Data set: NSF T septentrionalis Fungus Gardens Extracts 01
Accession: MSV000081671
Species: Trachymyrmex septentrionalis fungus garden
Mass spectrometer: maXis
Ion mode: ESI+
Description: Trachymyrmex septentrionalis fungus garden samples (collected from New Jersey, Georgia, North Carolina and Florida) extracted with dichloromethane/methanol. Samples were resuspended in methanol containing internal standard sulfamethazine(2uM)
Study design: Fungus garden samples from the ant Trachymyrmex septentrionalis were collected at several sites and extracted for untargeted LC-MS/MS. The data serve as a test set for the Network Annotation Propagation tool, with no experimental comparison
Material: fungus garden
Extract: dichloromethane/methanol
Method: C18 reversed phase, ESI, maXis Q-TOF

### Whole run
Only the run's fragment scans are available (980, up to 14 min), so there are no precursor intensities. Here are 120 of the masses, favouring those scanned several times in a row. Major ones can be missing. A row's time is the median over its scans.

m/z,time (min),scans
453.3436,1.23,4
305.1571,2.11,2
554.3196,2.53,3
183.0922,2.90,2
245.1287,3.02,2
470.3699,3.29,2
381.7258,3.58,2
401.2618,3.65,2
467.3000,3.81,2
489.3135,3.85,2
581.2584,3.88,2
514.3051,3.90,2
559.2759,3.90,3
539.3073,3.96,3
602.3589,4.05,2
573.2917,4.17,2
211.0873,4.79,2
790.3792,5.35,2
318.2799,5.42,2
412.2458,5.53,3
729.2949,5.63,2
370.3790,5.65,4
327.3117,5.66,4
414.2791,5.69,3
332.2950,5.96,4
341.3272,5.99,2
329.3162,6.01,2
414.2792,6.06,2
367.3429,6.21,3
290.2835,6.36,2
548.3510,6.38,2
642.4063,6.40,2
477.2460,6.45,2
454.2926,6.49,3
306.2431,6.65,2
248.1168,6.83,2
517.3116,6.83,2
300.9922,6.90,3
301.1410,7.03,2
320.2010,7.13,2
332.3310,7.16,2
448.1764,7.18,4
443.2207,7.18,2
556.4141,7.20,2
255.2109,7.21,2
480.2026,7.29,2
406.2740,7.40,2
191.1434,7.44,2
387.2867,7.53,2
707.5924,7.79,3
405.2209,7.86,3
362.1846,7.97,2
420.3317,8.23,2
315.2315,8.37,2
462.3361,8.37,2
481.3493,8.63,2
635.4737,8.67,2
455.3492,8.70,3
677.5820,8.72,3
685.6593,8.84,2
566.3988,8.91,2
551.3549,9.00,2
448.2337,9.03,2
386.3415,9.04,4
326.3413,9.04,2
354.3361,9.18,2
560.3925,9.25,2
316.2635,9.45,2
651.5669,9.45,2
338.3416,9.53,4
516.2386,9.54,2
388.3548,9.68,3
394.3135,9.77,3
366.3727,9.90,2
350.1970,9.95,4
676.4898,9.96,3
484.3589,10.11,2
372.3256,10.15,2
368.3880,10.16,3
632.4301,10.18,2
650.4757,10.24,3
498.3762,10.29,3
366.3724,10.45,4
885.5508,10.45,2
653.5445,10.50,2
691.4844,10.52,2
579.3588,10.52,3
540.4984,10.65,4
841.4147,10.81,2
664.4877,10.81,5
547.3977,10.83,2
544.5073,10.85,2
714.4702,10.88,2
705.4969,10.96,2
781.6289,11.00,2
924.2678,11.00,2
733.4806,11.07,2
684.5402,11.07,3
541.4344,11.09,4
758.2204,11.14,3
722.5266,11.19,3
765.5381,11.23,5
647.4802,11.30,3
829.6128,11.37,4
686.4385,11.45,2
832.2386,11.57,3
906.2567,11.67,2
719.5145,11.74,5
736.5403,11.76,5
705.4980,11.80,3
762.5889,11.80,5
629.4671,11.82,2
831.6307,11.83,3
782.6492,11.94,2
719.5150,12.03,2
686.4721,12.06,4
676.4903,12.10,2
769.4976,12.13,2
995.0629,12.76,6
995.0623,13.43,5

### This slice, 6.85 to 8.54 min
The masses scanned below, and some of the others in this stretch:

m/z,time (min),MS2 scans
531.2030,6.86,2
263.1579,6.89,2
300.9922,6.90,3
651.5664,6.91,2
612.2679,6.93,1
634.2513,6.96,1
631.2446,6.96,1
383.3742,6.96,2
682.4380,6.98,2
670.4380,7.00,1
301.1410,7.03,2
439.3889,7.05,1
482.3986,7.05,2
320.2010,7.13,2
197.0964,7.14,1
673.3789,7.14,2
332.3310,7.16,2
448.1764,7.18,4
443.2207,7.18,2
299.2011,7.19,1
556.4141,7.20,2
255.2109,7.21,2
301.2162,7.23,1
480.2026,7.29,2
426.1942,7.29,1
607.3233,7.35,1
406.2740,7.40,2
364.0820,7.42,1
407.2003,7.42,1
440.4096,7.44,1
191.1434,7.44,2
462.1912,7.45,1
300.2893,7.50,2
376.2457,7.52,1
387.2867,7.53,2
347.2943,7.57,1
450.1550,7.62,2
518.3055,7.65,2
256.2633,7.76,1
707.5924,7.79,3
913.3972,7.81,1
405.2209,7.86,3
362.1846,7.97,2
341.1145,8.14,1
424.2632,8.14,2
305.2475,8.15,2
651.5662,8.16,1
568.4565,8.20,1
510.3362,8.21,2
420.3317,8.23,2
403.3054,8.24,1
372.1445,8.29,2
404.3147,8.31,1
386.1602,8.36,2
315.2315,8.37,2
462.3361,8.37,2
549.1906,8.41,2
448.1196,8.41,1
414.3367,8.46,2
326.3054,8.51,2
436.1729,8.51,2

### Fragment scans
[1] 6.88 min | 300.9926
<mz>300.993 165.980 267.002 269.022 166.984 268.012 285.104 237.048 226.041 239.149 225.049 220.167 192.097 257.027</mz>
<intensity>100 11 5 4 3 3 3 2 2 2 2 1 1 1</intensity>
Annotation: Tentative composition C14H9N2S3+.

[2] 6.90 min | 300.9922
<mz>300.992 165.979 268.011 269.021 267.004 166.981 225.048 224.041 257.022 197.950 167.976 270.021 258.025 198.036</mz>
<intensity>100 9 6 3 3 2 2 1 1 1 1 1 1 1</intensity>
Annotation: Composition C14H9N2S3+; not identified further. A better scan would help confirm this.

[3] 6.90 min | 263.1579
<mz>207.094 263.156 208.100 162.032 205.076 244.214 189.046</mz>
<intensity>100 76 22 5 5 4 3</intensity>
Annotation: Ranked ion formulas (unconfirmed): C15H23N2S+ 0.24. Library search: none.

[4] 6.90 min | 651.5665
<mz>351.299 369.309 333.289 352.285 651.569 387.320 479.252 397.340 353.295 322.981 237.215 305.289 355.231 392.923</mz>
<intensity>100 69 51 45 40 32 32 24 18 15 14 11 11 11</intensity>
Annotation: Likely formula C39H74N2O5 ([M+H]+, ion C39H75N2O5+). Likely class: Carboxylic acids and derivatives. A better scan would help confirm this.
Ranked candidates for C39H74N2O5 [M+H]+:
CCCCCCCCC=CCCCCCCCC(=O)OC(CCCCCCCCCCCCC)CC(=O)NC(CCCN)C(=O)O (in silico): 0.08
CCCCCCCCC=CCCCCCCCC(=O)OC(CCCCCCCC)CCCCCCC(=O)NC(CCCN)C(=O)O: 0.07
something else: 0.85
Peak assignments:
333.289 C21H37N2O+
351.299 C21H39N2O2+
352.285 C21H38NO3+
353.295 C24H37N2+
369.309 C21H41N2O3+
387.320 C21H43N2O4+
651.569 C39H75N2O5+ (precursor)

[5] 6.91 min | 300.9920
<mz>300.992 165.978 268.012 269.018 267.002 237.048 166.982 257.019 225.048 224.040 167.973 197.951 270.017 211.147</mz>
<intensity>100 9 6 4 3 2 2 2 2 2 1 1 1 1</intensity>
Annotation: Likely formula C14H8N2S3 ([M+H]+, ion C14H9N2S3+). Likely class: Benzothiazoles.
Ranked candidates for C14H8N2S3 [M+H]+:
1-isothiocyanato-4-(4-isothiocyanatophenyl)sulfanylbenzene, S=C=Nc1ccc(Sc2ccc(N=C=S)cc2)cc1: 0.04
2-(1,3-benzothiazol-2-ylsulfanyl)-1,3-benzothiazole, c1ccc2sc(Sc3nc4ccccc4s3)nc2c1: 0.03
1-isothiocyanato-2-(2-isothiocyanatophenyl)sulfanylbenzene, S=C=Nc1ccccc1Sc1ccccc1N=C=S: 0.03
3-(1,3-benzothiazol-2-yl)-1,3-benzothiazole-2-thione, S=c1sc2ccccc2n1-c1nc2ccccc2s1: 0.03
2-(4-isothiocyanatophenyl)sulfanyl-1,3-benzothiazole, S=C=Nc1ccc(Sc2nc3ccccc3s2)cc1: 0.03
something else: 0.84
Peak assignments:
165.978 C7H4NS2+
224.040 C13H8N2S+•
225.048 C13H9N2S+ (CS2 lost)
237.048 C14H9N2S+ (S2 lost)
257.019 C13H9N2S2+ (CS lost)
268.012 C14H8N2S2+•
300.992 C14H9N2S3+ (precursor)

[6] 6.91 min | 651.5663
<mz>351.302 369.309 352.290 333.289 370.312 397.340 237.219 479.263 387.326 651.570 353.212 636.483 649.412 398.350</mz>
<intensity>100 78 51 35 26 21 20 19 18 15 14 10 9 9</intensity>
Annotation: Tentative composition C39H75N2O5+.
Peak assignments:
333.289 C21H37N2O+
351.302 C21H39N2O2+
369.309 C21H41N2O3+
397.340 C23H45N2O3+
651.570 C39H75N2O5+ (precursor)

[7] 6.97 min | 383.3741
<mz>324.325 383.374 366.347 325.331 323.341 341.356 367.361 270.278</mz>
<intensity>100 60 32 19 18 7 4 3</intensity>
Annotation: Likely formula C22H46N4O ([M+H]+, ion C22H47N4O+). Likely class: Fatty Acyls.
Ranked candidates for C22H46N4O [M+H]+:
CCCCCCCCCCCCCCCCC(=O)NCCCCNC(=N)N (in silico): 0.19
something else: 0.81
Peak assignments:
323.341 C21H43N2+ (CH4N2O lost)
324.325 C21H42NO+ (CH5N3 lost)
366.347 C22H44N3O+ (NH3 lost)

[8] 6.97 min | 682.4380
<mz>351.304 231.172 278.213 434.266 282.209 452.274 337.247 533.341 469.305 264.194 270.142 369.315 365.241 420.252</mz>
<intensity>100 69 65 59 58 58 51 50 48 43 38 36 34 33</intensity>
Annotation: Likely formula C34H59N5O9 ([M+H]+, ion C34H60N5O9+). Likely class: Peptidomimetics. A better scan would help confirm this.
Peak assignments:
231.172 C14H21N3+•
282.209 C19H26N2+•
337.247 C19H33N2O3+
351.304 C26H39+
369.315 C26H41O+
420.252 C24H36O6+•
452.274 C23H38N3O6+
469.305 C25H43NO7+•

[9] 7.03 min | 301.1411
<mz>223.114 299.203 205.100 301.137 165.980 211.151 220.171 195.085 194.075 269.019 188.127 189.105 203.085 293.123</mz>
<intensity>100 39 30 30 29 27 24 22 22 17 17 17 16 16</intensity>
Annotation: Tentative composition C16H22NaO4+. A better scan would help confirm this. Much of the strong signal is not assigned to this ion.

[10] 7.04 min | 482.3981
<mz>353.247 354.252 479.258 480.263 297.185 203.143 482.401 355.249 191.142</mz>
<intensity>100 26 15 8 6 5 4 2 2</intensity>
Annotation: Tentative composition C32H52NO2+. Another ion of the same compound would help confirm this.
Peak assignments:
203.143 C14H19O+
297.185 C20H25O2+
353.247 C24H33O2+
482.401 C32H52NO2+ (precursor)

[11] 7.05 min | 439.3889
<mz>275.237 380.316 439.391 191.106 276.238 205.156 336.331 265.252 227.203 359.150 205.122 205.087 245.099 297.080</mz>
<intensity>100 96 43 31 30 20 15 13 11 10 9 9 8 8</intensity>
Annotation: Precursor loses C3H9N to 380.316. Ranked ion formulas (unconfirmed): C26H51N2O3+ 0.17. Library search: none.

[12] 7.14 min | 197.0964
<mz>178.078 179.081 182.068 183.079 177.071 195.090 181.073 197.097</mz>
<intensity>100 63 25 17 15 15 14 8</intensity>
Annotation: Tentative composition C14H13O+. May be an in-source fragment.

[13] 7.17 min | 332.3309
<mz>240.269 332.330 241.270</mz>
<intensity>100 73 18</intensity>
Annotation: Benzyl-dimethyl-tetradecylammonium, CCCCCCCCCCCCCC[N+](C)(C)Cc1ccccc1 or a close isomer (C23H42N, [M]+). Likely class: Benzene and substituted derivatives.
Peak assignments:
240.269 C16H34N+ (C7H8 lost)
332.330 C23H42N+ (precursor)

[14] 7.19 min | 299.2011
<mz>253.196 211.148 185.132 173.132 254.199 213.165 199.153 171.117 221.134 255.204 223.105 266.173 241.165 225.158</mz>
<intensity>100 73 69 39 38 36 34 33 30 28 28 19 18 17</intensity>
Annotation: Tentative composition C20H27O2+.

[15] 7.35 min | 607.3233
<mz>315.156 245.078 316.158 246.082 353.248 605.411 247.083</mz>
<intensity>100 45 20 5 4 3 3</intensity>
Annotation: Composition C34H48NaO8+; not identified further. Likely class: Benzene and substituted derivatives.
Peak assignments:
245.078 C12H14NaO4+
315.156 C17H24NaO4+

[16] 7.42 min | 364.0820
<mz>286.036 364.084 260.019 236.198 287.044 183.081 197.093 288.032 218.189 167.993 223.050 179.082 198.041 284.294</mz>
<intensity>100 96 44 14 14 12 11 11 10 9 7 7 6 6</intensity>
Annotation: Precursor loses C6H6 to 286.036. Ranked ion formulas (unconfirmed): C18H16ClN3NaO2+ 0.12. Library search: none.

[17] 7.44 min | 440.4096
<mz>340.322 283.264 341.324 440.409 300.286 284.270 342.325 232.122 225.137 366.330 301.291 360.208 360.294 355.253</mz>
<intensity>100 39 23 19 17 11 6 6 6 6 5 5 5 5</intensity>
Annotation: Composition C27H54NO3+; not identified further.
Peak assignments:
283.264 C18H35O2+
340.322 C21H42NO2+
440.409 C27H54NO3+ (precursor)

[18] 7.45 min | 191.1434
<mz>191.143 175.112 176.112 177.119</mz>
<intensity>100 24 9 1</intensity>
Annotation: Likely formula C13H18O ([M+H]+, ion C13H19O+).
Ranked candidates for C13H18O [M+H]+:
1-(4-pentylphenyl)ethanone, CCCCCc1ccc(C(C)=O)cc1: 0.31
something else: 0.69
Peak assignments:
175.112 C12H15O+ (CH4 lost)
191.143 C13H19O+ (precursor)

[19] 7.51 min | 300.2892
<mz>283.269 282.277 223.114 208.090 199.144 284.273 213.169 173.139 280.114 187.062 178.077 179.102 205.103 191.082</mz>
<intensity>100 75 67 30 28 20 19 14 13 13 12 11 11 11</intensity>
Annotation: Composition C18H38NO2+; not identified further. Much of the strong signal is not assigned to this ion.

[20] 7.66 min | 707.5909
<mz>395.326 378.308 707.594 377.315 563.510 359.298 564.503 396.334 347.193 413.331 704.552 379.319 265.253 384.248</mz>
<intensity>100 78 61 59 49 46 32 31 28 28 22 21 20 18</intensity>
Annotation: Tentative composition C42H79N2O6+. A better scan would help confirm this.

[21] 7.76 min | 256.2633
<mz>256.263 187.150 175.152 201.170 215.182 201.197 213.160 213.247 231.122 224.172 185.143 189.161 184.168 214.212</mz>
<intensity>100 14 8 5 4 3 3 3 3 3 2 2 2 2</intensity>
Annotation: Tentative composition C16H34NO+. A better scan would help confirm this.

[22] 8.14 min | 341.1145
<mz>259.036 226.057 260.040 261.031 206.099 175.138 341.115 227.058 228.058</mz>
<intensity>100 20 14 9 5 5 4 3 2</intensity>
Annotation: Likely formula C19H20N2S2 ([M+H]+, ion C19H21N2S2+). Likely class: Benzothiazoles.
Peak assignments:
206.099 C12H16NS+
226.057 C13H10N2S+•
259.036 C13H11N2S2+ (C6H10 lost)
341.115 C19H21N2S2+ (precursor)

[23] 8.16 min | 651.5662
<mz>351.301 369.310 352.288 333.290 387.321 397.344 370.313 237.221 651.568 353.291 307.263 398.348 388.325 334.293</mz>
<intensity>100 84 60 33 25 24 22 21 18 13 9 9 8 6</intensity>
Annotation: Likely formula C39H74N2O5 ([M+H]+, ion C39H75N2O5+). Likely class: Carboxylic acids and derivatives.
Ranked candidates for C39H74N2O5 [M+H]+:
CCCCCCCCC=CCCCCCCCC(=O)OC(CCCCCCCCCCCCC)CC(=O)NC(CCCN)C(=O)O (in silico): 0.08
CCCCCCCCC=CCCCCCCCC(=O)OC(CCCCCCCC)CCCCCCC(=O)NC(CCCN)C(=O)O: 0.07
something else: 0.85
Peak assignments:
237.221 C16H29O+
307.263 C20H35O2+
333.290 C21H37N2O+
351.301 C21H39N2O2+
352.288 C24H36N2+•
369.310 C21H41N2O3+
387.321 C21H43N2O4+
651.568 C39H75N2O5+ (precursor)

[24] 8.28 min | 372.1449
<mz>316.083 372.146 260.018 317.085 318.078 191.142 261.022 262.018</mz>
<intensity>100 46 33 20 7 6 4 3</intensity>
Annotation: Likely formula C21H25NOS2 ([M+H]+, ion C21H26NOS2+). Likely class: Benzothiazoles.
Ranked candidates for C21H25NOS2 [M+H]+:
CC(C)(C)c1cc(Sc2nc3ccccc3s2)cc(C(C)(C)C)c1O (in silico): 0.19
CC(C)(C)c1cc(Sc2nc3ccccc3s2)c(O)c(C(C)(C)C)c1 (in silico): 0.04
something else: 0.77
Peak assignments:
260.018 C13H10NOS2+
316.083 C17H18NOS2+ (C4H8 lost)
372.146 C21H26NOS2+ (precursor)

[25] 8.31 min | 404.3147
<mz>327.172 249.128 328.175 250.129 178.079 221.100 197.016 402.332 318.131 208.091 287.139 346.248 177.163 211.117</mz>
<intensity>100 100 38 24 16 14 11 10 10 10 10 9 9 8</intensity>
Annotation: Tentative composition C25H42NO3+. A better scan would help confirm this. Much of the strong signal is not assigned to this ion.

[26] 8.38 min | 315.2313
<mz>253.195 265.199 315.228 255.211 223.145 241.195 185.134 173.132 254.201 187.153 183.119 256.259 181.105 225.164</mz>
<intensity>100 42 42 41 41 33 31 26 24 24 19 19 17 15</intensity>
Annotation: Composition C21H31O2+; not identified further.
Ranked candidates:
Methyl dehydroabietate, COC(=O)C1(C)CCCC2(C)c3ccc(C(C)C)cc3CCC12 as [M+H]+: 0.29
C=C1CC23CCC4C(C)(C(=O)OC)CCCC4(C)C2=CCC1C3 as [M+H]+: 0.07
C=CC1(C)C=C2C(O)CC3C(C)(C(=O)OC)CCCC3(C)C2CC1 as [M+H-H2O]+: 0.07
something else: 0.57
Peak assignments:
173.132 C13H17+
225.164 C17H21+ (C4H10O2 lost)
241.195 C18H25+ (C3H6O2 lost)
253.195 C19H25+ (C2H6O2 lost)
255.211 C19H27+ (C2H4O2 lost)
315.228 C21H31O2+ (precursor)

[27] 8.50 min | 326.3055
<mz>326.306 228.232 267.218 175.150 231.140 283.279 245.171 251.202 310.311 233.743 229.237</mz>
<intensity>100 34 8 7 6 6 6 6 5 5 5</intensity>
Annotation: Composition C20H40NO2+; not identified further.

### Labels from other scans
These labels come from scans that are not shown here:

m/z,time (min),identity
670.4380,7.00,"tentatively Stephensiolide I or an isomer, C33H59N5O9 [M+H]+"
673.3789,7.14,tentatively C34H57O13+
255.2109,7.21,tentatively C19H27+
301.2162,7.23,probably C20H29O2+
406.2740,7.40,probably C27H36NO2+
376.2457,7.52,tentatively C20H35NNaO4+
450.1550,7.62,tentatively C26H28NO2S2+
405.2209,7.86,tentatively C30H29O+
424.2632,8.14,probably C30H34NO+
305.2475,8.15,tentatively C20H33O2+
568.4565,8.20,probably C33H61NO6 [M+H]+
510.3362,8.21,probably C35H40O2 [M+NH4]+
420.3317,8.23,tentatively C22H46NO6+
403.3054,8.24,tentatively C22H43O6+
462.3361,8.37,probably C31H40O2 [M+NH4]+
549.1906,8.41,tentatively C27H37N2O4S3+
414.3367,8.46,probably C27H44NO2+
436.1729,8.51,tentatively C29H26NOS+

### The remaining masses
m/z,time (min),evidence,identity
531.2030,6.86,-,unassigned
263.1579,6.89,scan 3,unassigned
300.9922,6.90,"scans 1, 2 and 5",probably C14H8N2S3 [M+H]+
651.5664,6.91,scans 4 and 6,probably C39H74N2O5 [M+H]+
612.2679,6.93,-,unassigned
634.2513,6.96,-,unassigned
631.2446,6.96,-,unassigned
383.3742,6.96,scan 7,probably C22H46N4O [M+H]+
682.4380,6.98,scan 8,probably C34H59N5O9 [M+H]+
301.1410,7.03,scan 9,tentatively C16H22NaO4+ (the spectrum may be mixed)
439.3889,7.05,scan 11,unassigned
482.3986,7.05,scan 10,tentatively C32H52NO2+
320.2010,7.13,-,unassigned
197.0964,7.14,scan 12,tentatively C14H13O+
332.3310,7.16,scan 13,"Benzyl-dimethyl-tetradecylammonium or an isomer, C23H42N [M]+, usually a lab contaminant"
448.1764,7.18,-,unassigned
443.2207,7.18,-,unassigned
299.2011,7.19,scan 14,tentatively C20H27O2+
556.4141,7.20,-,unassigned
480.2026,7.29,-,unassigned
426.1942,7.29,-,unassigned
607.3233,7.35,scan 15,C34H48NaO8+
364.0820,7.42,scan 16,unassigned
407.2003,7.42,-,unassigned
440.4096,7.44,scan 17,C27H54NO3+
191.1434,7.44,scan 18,probably C13H18O [M+H]+
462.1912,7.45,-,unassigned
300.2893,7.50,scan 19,probably C18H38NO2+ (the spectrum may be mixed)
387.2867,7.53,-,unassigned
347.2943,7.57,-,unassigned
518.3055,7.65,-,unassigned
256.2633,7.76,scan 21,tentatively C16H34NO+
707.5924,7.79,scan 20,tentatively C42H79N2O6+
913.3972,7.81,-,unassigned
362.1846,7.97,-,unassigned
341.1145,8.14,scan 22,probably C19H20N2S2 [M+H]+
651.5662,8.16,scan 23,probably C39H74N2O5 [M+H]+
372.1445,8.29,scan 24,probably C21H25NOS2 [M+H]+
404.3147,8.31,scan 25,tentatively C25H42NO3+ (the spectrum may be mixed)
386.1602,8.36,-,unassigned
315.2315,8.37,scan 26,C21H31O2+
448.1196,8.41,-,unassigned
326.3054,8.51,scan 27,probably C20H40NO2+